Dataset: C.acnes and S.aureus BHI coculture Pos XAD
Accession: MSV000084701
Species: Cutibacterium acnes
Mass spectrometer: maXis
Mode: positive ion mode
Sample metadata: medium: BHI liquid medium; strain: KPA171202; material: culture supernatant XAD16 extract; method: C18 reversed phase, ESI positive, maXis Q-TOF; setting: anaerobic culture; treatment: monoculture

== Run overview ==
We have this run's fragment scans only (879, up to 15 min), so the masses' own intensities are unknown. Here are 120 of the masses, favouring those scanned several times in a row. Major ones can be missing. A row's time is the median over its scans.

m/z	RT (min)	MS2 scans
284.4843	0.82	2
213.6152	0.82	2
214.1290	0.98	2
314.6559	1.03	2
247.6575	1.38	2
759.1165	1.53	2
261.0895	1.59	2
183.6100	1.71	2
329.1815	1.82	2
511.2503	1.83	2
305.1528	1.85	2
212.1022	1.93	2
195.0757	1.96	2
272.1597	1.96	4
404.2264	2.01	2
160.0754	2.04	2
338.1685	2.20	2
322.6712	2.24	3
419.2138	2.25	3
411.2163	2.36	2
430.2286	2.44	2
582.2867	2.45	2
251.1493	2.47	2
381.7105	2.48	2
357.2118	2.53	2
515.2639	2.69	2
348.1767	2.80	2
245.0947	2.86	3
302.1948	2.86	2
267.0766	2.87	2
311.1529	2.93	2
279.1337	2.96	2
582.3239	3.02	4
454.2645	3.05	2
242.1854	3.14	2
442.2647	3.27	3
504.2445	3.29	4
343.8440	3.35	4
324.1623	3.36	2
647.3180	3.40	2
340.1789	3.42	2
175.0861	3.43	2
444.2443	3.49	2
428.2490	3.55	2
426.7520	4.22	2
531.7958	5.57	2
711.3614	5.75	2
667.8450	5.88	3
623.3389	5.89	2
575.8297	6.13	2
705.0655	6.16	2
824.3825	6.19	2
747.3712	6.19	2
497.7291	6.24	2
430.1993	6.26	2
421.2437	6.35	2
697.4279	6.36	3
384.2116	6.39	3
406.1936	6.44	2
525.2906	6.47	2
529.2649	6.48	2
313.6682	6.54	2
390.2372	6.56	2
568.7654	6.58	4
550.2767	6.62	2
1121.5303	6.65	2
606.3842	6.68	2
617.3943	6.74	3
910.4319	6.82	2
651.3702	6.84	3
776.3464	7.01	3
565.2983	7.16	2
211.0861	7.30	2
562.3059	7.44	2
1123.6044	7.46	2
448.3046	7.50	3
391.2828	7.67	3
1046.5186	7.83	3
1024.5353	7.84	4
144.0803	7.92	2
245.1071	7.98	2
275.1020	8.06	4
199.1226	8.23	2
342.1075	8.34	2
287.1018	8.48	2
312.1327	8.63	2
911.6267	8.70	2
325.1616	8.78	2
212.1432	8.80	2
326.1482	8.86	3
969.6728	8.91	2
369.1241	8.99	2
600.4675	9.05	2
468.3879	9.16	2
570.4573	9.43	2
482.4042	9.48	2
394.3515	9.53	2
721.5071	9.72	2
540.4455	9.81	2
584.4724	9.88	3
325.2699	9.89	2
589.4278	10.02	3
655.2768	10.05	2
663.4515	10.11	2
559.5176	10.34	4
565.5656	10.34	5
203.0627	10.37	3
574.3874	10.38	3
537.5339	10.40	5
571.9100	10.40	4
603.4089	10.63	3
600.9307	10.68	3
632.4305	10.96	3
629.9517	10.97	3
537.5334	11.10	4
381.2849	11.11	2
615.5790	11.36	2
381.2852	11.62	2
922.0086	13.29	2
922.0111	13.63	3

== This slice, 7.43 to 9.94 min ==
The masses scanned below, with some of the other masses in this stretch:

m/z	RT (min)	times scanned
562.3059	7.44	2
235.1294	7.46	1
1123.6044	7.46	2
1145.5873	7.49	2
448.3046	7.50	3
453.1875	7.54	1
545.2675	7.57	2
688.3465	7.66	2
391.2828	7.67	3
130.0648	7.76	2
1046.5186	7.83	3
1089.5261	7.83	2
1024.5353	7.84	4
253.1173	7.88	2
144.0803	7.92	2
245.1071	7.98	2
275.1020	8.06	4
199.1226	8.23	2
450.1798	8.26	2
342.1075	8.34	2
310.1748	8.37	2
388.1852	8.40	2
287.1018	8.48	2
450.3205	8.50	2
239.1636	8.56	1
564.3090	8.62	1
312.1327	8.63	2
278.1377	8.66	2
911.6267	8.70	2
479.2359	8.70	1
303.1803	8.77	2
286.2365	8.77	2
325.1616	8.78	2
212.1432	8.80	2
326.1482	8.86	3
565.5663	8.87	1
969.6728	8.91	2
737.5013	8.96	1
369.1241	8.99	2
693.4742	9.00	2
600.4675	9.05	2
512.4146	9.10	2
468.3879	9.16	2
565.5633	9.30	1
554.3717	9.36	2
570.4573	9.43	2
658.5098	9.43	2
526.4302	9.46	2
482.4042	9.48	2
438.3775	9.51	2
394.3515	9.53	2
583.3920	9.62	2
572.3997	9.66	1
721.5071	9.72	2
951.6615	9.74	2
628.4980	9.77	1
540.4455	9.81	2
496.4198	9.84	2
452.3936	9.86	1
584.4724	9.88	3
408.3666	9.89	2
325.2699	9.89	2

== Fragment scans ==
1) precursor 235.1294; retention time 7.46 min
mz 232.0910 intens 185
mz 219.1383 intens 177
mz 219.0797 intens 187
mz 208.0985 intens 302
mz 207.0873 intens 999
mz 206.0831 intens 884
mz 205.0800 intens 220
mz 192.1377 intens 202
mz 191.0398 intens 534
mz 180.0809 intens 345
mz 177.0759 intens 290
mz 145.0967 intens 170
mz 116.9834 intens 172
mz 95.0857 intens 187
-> By mass alone: 145.0967 C6H13N2O2+, 95.0857 C7H11+.

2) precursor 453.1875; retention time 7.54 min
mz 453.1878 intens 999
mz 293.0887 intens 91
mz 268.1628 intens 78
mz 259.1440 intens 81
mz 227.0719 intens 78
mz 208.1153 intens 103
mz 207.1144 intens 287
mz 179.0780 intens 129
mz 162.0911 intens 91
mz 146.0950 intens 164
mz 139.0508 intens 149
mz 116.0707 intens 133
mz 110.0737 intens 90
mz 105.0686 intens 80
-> By mass alone: 116.0707 C5H10NO2+.

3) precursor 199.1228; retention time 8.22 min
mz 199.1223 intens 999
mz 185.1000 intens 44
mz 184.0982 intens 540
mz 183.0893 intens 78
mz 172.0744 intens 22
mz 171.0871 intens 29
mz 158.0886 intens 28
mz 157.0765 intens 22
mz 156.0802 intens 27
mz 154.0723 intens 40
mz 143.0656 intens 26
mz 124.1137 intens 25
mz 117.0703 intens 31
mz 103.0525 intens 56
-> C13H15N2+; most likely C13H14N2 as [M+H]+. No structure assigned. Estimated probability 0.83.
Peaks: 117.0703: C9H9+ (C4H6N2 lost) | 156.0802: C11H10N+ (C2H5N lost) | 157.0765: C10H9N2+ (C3H6 lost) | 184.0982: C12H12N2+• | 199.1223: C13H15N2+ precursor

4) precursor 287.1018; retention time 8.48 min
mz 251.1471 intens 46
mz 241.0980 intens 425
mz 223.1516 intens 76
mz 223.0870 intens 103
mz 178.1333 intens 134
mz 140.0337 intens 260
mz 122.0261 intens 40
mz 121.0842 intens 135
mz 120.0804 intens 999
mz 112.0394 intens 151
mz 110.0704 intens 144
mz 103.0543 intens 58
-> Mass differences fit CH2O2 + H2O to 223.0870. By mass alone: 140.0337 C6H6NO3+, 120.0804 C8H10N+, 112.0394 C5H6NO2+, 110.0704 C5H8N3+, 103.0543 C8H7+.

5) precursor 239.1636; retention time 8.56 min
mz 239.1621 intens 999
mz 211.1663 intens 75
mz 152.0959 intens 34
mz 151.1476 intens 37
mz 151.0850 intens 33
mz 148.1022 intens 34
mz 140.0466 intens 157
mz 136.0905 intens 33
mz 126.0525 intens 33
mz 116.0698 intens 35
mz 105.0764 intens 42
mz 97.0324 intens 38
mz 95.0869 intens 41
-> Ion formula probably C14H23O3+.

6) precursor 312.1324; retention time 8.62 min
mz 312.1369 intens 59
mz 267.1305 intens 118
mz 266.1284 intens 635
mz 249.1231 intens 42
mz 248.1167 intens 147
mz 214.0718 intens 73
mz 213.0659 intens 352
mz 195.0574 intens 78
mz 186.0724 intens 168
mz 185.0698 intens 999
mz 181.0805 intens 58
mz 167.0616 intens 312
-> C17H18N3O3+; most likely C17H17N3O3 as [M+H]+. No structure assigned. A better scan would help confirm this. Estimated probability 0.92.
Structure candidates for C17H17N3O3 [M+H]+, most likely first: CC(C)C(NC(=O)c1cc2c(cn1)[nH]c1ccccc12)C(=O)O (0.28) | CC(C)C(NC(=O)c1nccc2c1[nH]c1ccccc12)C(=O)O (in silico) (0.08) | none of these (0.64)
Peaks: 185.0698: C11H9N2O+ | 213.0659: C12H9N2O2+ (C5H9NO lost) | 248.1167: C16H14N3+ (CH2O2 + H2O lost) | 266.1284: C16H16N3O+ (CH2O2 lost) | 312.1369: C17H18N3O3+ precursor

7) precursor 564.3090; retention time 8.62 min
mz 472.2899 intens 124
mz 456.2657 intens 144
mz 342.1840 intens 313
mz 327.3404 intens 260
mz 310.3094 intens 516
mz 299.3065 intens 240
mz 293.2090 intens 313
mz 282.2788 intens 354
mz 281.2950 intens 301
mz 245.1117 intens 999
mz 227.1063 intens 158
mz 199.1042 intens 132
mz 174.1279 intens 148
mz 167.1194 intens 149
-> By mass alone: 174.1279 C12H16N+.

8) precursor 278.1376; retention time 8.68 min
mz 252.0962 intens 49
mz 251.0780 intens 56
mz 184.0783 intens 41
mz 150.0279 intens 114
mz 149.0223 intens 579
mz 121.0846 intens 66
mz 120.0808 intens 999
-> C15H20NO4+; most likely C15H19NO4 as [M+H]+. No structure assigned. Estimated probability 0.77. Likely class: Carboxylic acids and derivatives. A better scan would help confirm this.
Peaks: 120.0808: C8H10N+ | 149.0223: C8H5O3+

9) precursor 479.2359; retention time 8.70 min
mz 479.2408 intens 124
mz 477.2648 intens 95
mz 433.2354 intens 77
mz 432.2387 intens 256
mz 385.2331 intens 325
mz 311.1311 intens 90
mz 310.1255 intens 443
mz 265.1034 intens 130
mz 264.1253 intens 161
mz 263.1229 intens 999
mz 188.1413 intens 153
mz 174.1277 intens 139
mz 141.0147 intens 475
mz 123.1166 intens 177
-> C22H36N2NaO8+; most likely C22H36N2O8 as [M+Na]+. No structure assigned. Estimated probability 0.88.
Peaks: 123.1166: C9H15+ | 174.1277: C12H16N+ | 188.1413: C11H19NNa+ | 263.1229: C10H19N2O6+ | 265.1034: C12H18NaO5+ | 310.1255: C13H21NNaO6+ | 385.2331: C19H33N2O6+ (C3H3NaO2 lost) | 479.2408: C22H36N2NaO8+ precursor

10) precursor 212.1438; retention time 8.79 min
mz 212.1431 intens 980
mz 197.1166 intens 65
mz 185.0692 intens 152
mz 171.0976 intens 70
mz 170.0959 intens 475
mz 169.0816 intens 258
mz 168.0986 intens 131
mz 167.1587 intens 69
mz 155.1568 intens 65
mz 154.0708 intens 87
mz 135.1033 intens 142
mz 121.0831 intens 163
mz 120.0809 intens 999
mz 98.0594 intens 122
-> By mass alone: 170.0959 C12H12N+, 120.0809 C8H10N+.

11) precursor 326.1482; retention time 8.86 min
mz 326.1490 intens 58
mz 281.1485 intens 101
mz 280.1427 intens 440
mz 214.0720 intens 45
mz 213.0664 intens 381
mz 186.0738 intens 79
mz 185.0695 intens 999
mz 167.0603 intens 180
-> C18H20N3O3+; most likely C18H19N3O3 as [M+H]+. No structure assigned. A better scan would help confirm this. Estimated probability 0.86.
Structure candidates for C18H19N3O3 [M+H]+, most likely first: CCC(C)C(NC(=O)c1cc2c(cn1)[nH]c1ccccc12)C(=O)O (0.09) | CCC(C)C(NC(=O)c1nccc2c1[nH]c1ccccc12)C(=O)O (in silico) (0.08) | CC(C)CC(NC(=O)c1cc2c(cn1)[nH]c1ccccc12)C(=O)O (0.04) | none of these (0.79)
Peaks: 167.0603: C11H7N2+ | 185.0695: C11H9N2O+ | 280.1427: C17H18N3O+ (CH2O2 lost) | 326.1490: C18H20N3O3+ precursor

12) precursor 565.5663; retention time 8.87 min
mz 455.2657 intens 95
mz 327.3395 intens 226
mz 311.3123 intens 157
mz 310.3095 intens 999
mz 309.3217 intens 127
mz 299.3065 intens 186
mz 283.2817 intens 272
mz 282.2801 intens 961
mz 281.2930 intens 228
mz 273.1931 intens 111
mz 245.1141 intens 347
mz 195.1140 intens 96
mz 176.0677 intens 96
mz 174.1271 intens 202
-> Composition C36H73N2O2+; not identified further. A better scan would help confirm this.

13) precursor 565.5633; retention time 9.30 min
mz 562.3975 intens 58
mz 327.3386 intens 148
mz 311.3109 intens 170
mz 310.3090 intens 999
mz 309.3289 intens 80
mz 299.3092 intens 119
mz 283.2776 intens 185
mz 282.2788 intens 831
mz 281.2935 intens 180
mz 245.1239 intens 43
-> Likely N-[2-(hexadecanoylamino)ethyl]octadecanamide, CCCCCCCCCCCCCCCCCC(=O)NCCNC(=O)CCCCCCCCCCCCCCC or a close isomer (C36H72N2O2, [M+H]+). Estimated probability 0.74. Likely class: Fatty Acyls. A better scan would help confirm this.
Peaks: 281.2935: C18H37N2+ | 282.2788: C18H36NO+ | 310.3090: C20H40NO+

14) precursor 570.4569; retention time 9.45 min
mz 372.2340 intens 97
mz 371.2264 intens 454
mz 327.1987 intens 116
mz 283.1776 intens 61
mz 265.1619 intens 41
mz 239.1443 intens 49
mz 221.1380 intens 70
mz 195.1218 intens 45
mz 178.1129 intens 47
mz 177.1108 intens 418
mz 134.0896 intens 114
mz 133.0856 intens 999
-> C29H64NO9+; most likely C29H60O9 as [M+NH4]+. No structure assigned. Estimated probability 0.90. Likely class: Organooxygen compounds.
Structure candidates for C29H60O9 [M+NH4]+, most likely first: CCCCCCCCCCCC(C)OCCOCCOCCOCCOCCOCCOCCOCCO (0.27) | CCCCCCCCCCCCCOCCOCCOCCOCCOCCOCCOCCOCCO (0.18) | none of these (0.55)
Peaks: 133.0856: C6H13O3+ | 177.1108: C8H17O4+ | 195.1218: C8H19O5+ | 221.1380: C10H21O5+ | 371.2264: C16H35O9+

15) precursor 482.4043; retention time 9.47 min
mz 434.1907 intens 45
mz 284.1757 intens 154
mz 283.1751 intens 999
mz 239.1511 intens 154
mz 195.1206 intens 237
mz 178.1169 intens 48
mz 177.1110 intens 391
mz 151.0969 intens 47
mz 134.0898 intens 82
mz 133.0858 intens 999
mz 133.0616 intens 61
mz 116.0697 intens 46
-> C25H56NO7+; most likely C25H52O7 as [M+NH4]+. No structure assigned. Estimated probability 0.88. Likely class: Organooxygen compounds.
Structure candidates for C25H52O7 [M+NH4]+, most likely first: CCCCCCCCCCCCCOCCOCCOCCOCCOCCOCCO (0.24) | CCCCCCCCCCCC(C)OCCOCCOCCOCCOCCOCCO (in silico) (0.08) | none of these (0.68)
Peaks: 151.0969: C6H15O4+ | 283.1751: C12H27O7+

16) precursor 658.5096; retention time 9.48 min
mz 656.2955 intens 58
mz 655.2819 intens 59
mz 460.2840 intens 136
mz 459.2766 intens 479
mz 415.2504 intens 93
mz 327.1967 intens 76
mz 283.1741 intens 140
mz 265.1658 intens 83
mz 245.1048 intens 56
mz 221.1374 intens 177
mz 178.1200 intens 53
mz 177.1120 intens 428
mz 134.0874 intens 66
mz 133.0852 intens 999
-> Ion formula probably C33H72NO11+. A better scan would help confirm this. Estimated probability 0.71.
Structure candidates for C33H68O11 [M+NH4]+, most likely first: C13-Alcohol-10-ethoxylate, CCCCCCCCCCCCCOCCOCCOCCOCCOCCOCCOCCOCCOCCOCCO (0.19) | none of these (0.81)
Peaks: 133.0852: C6H13O3+ | 177.1120: C8H17O4+ | 221.1374: C10H21O5+ | 283.1741: C12H27O7+

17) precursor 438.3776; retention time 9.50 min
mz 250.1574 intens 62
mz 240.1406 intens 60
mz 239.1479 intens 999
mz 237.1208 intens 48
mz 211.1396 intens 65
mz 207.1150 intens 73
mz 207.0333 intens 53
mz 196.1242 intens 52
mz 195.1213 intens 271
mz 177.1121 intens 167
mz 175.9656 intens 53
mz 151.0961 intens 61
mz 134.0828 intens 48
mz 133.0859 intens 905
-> C23H52NO6+; most likely C23H48O6 as [M+NH4]+. No structure assigned. Estimated probability 0.87. Likely class: Organooxygen compounds.
Structure candidates for C23H48O6 [M+NH4]+, most likely first: 2-[2-[2-[2-(2-tridecoxyethoxy)ethoxy]ethoxy]ethoxy]ethanol, CCCCCCCCCCCCCOCCOCCOCCOCCOCCO (0.13) | CCCCCCCCCCCC(C)OCCOCCOCCOCCOCCO (in silico) (0.12) | none of these (0.75)
Peaks: 151.0961: C6H15O4+ | 195.1213: C8H19O5+ | 239.1479: C10H23O6+

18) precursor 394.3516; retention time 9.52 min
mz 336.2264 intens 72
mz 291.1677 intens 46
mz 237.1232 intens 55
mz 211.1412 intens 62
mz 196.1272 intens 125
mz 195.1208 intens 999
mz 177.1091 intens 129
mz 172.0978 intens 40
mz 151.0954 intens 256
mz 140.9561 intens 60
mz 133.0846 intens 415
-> Ion formula probably C21H48NO5+. A better scan would help confirm this.

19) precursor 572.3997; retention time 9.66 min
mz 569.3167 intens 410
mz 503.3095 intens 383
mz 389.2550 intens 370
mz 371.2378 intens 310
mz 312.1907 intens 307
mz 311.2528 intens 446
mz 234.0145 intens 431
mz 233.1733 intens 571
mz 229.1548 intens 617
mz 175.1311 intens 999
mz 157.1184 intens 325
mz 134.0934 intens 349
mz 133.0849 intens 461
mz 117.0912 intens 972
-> Ion formula probably C27H58NO11+. This spectrum alone may not be enough to confirm it.

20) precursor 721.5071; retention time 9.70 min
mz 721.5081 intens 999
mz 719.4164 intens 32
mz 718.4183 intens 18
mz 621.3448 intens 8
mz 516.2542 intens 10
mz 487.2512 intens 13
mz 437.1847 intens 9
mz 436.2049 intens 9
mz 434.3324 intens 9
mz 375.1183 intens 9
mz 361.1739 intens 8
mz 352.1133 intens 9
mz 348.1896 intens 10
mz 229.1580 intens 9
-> Ion formula probably C36H74NaO12+. Another ion of the same compound would help confirm this.

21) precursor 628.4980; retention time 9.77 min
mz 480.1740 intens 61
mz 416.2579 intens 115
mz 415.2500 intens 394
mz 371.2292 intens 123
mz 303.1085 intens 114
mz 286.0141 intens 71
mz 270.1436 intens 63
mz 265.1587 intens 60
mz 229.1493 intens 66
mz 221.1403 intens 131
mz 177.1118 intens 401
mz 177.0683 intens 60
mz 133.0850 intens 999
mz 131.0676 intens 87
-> C32H70NO10+; most likely C32H66O10 as [M+NH4]+. No structure assigned. Estimated probability 0.73. Likely class: Organooxygen compounds.
Structure candidates for C32H66O10 [M+NH4]+, most likely first: CCCCCCCCCCCCCCOCCOCCOCCOCCOCCOCCOCCOCCOCCO (0.51) | none of these (0.49)
Peaks: 133.0850: C6H13O3+ | 177.1118: C8H17O4+ | 221.1403: C13H19NO2+• | 265.1587: C19H21O+

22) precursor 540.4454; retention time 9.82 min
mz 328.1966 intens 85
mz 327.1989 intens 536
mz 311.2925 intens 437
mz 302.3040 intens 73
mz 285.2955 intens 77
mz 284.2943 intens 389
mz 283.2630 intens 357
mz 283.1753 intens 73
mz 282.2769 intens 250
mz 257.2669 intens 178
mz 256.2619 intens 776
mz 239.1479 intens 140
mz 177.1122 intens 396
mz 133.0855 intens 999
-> Ion formula probably C28H62NO8+. Estimated probability 0.58.
Peaks: 239.1479: C10H23O6+ | 256.2619: C16H34NO+ | 283.1753: C12H27O7+ | 283.2630: C18H35O2+ | 284.2943: C18H38NO+ | 302.3040: C18H40NO2+ | 328.1966: C13H30NO8+

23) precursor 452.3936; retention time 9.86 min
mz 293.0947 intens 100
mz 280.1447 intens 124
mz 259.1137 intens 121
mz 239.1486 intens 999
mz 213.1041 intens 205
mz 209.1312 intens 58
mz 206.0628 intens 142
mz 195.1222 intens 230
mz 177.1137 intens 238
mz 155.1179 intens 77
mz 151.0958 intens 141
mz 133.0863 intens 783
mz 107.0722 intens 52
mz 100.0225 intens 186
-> C24H54NO6+; most likely C24H50O6 as [M+NH4]+. No structure assigned. Estimated probability 0.84.
Structure candidates for C24H50O6 [M+NH4]+, most likely first: CCCCCCCCCCCCCCOCCOCCOCCOCCOCCO (0.13) | CCCCCCCCCCCCC(C)OCCOCCOCCOCCOCCO (in silico) (0.09) | none of these (0.78)
Peaks: 151.0958: C6H15O4+ | 195.1222: C8H19O5+ | 239.1486: C10H23O6+

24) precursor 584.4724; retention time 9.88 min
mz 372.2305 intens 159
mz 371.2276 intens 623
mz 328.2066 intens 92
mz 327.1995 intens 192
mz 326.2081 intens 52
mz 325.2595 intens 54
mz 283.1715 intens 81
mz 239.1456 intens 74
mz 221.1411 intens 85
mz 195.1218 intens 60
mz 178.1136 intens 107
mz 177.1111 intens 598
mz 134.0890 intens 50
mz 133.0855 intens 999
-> Ion formula probably C30H66NO9+. Estimated probability 0.66. Likely class: Organooxygen compounds.
Structure candidates for C30H62O9 [M+NH4]+, most likely first: CCCCCCCCCCCCCCOCCOCCOCCOCCOCCOCCOCCOCCO (0.47) | none of these (0.53)
Peaks: 133.0855: C6H13O3+ | 177.1111: C8H17O4+ | 195.1218: C8H19O5+ | 327.1995: C14H31O8+ | 371.2276: C16H35O9+

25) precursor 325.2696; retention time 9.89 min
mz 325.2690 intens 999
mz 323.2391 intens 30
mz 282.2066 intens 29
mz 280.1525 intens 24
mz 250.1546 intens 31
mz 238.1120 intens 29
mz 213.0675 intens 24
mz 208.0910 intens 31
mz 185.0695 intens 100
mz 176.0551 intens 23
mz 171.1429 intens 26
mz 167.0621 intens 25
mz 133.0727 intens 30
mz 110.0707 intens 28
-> By mass alone: 110.0707 C5H8N3+.

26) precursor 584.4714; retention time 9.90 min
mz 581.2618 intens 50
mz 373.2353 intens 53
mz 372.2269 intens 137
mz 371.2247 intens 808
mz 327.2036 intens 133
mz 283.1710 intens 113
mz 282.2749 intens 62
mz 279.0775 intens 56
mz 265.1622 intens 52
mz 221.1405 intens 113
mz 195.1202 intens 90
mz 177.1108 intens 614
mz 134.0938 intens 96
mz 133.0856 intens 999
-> Tentatively CCCCCCCCCCCCCCOCCOCCOCCOCCOCCOCCOCCOCCO or a related isomer (C30H62O9, [M+NH4]+). A better scan would help confirm this. Estimated probability 0.65.
Peaks: 133.0856: C6H13O3+ | 177.1108: C8H17O4+ | 221.1405: C13H19NO2+•

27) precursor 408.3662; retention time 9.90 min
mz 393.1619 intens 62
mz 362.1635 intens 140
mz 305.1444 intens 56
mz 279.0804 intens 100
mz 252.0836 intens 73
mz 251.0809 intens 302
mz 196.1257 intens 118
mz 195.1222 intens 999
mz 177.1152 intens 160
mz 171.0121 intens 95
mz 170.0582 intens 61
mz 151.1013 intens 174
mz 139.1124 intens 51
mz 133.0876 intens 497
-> Ion formula probably C22H50NO5+. A better scan would help confirm this.

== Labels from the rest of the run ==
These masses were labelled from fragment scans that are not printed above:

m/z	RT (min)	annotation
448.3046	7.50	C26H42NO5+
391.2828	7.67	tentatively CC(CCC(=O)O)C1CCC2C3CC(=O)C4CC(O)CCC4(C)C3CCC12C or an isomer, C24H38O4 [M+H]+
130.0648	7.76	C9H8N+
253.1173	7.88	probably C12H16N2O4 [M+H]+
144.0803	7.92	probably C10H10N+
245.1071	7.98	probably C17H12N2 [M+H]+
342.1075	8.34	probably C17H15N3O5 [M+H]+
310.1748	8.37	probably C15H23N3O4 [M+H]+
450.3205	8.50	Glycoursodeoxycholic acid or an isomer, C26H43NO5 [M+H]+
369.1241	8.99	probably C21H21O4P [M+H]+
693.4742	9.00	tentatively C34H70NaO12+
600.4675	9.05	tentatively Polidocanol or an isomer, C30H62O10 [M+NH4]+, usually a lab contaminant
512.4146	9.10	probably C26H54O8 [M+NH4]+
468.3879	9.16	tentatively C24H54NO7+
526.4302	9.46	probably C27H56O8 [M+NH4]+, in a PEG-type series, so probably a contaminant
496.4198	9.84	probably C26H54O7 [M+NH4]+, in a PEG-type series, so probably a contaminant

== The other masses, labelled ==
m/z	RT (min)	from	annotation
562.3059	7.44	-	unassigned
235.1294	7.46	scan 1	unassigned
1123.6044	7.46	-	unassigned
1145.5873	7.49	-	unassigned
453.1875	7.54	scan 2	unassigned
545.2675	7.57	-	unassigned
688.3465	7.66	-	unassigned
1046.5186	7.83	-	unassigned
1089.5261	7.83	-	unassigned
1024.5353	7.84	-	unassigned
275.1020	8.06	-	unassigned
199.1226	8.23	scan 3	probably C13H14N2 [M+H]+
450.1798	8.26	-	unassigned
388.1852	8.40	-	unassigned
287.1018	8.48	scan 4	unassigned
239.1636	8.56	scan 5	tentatively C14H23O3+
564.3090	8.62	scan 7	unassigned
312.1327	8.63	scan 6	probably C17H17N3O3 [M+H]+
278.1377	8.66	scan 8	probably C15H19NO4 [M+H]+
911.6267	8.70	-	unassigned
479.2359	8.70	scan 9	probably C22H36N2O8 [M+Na]+
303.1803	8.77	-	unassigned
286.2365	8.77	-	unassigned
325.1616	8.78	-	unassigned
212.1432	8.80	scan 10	unassigned
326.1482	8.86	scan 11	probably C18H19N3O3 [M+H]+
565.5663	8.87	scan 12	probably C36H73N2O2+
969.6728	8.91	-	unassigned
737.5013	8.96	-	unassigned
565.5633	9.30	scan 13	likely N-[2-(hexadecanoylamino)ethyl]octadecanamide or an isomer, C36H72N2O2 [M+H]+, usually a lab contaminant
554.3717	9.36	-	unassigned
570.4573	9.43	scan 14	probably C29H60O9 [M+NH4]+, in a PEG-type series, so probably a contaminant
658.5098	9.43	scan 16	tentatively C33H72NO11+
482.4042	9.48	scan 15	probably C25H52O7 [M+NH4]+, in a PEG-type series, so probably a contaminant
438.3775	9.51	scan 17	probably C23H48O6 [M+NH4]+, in a PEG-type series, so probably a contaminant
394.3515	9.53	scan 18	tentatively C21H48NO5+, in a PEG-type series, so probably a contaminant
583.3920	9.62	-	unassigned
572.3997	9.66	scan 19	tentatively C27H58NO11+
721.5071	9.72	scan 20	tentatively C36H74NaO12+
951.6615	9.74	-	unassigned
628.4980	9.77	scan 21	probably C32H66O10 [M+NH4]+, in a PEG-type series, so probably a contaminant
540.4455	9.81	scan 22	tentatively C28H62NO8+, in a PEG-type series, so probably a contaminant
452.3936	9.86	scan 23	probably C24H50O6 [M+NH4]+, in a PEG-type series, so probably a contaminant
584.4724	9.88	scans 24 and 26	tentatively CCCCCCCCCCCCCCOCCOCCOCCOCCOCCOCCOCCOCCO or an isomer, C30H62O9 [M+NH4]+, usually a lab contaminant
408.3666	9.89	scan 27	tentatively C22H50NO5+, in a PEG-type series, so probably a contaminant
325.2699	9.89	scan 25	unassigned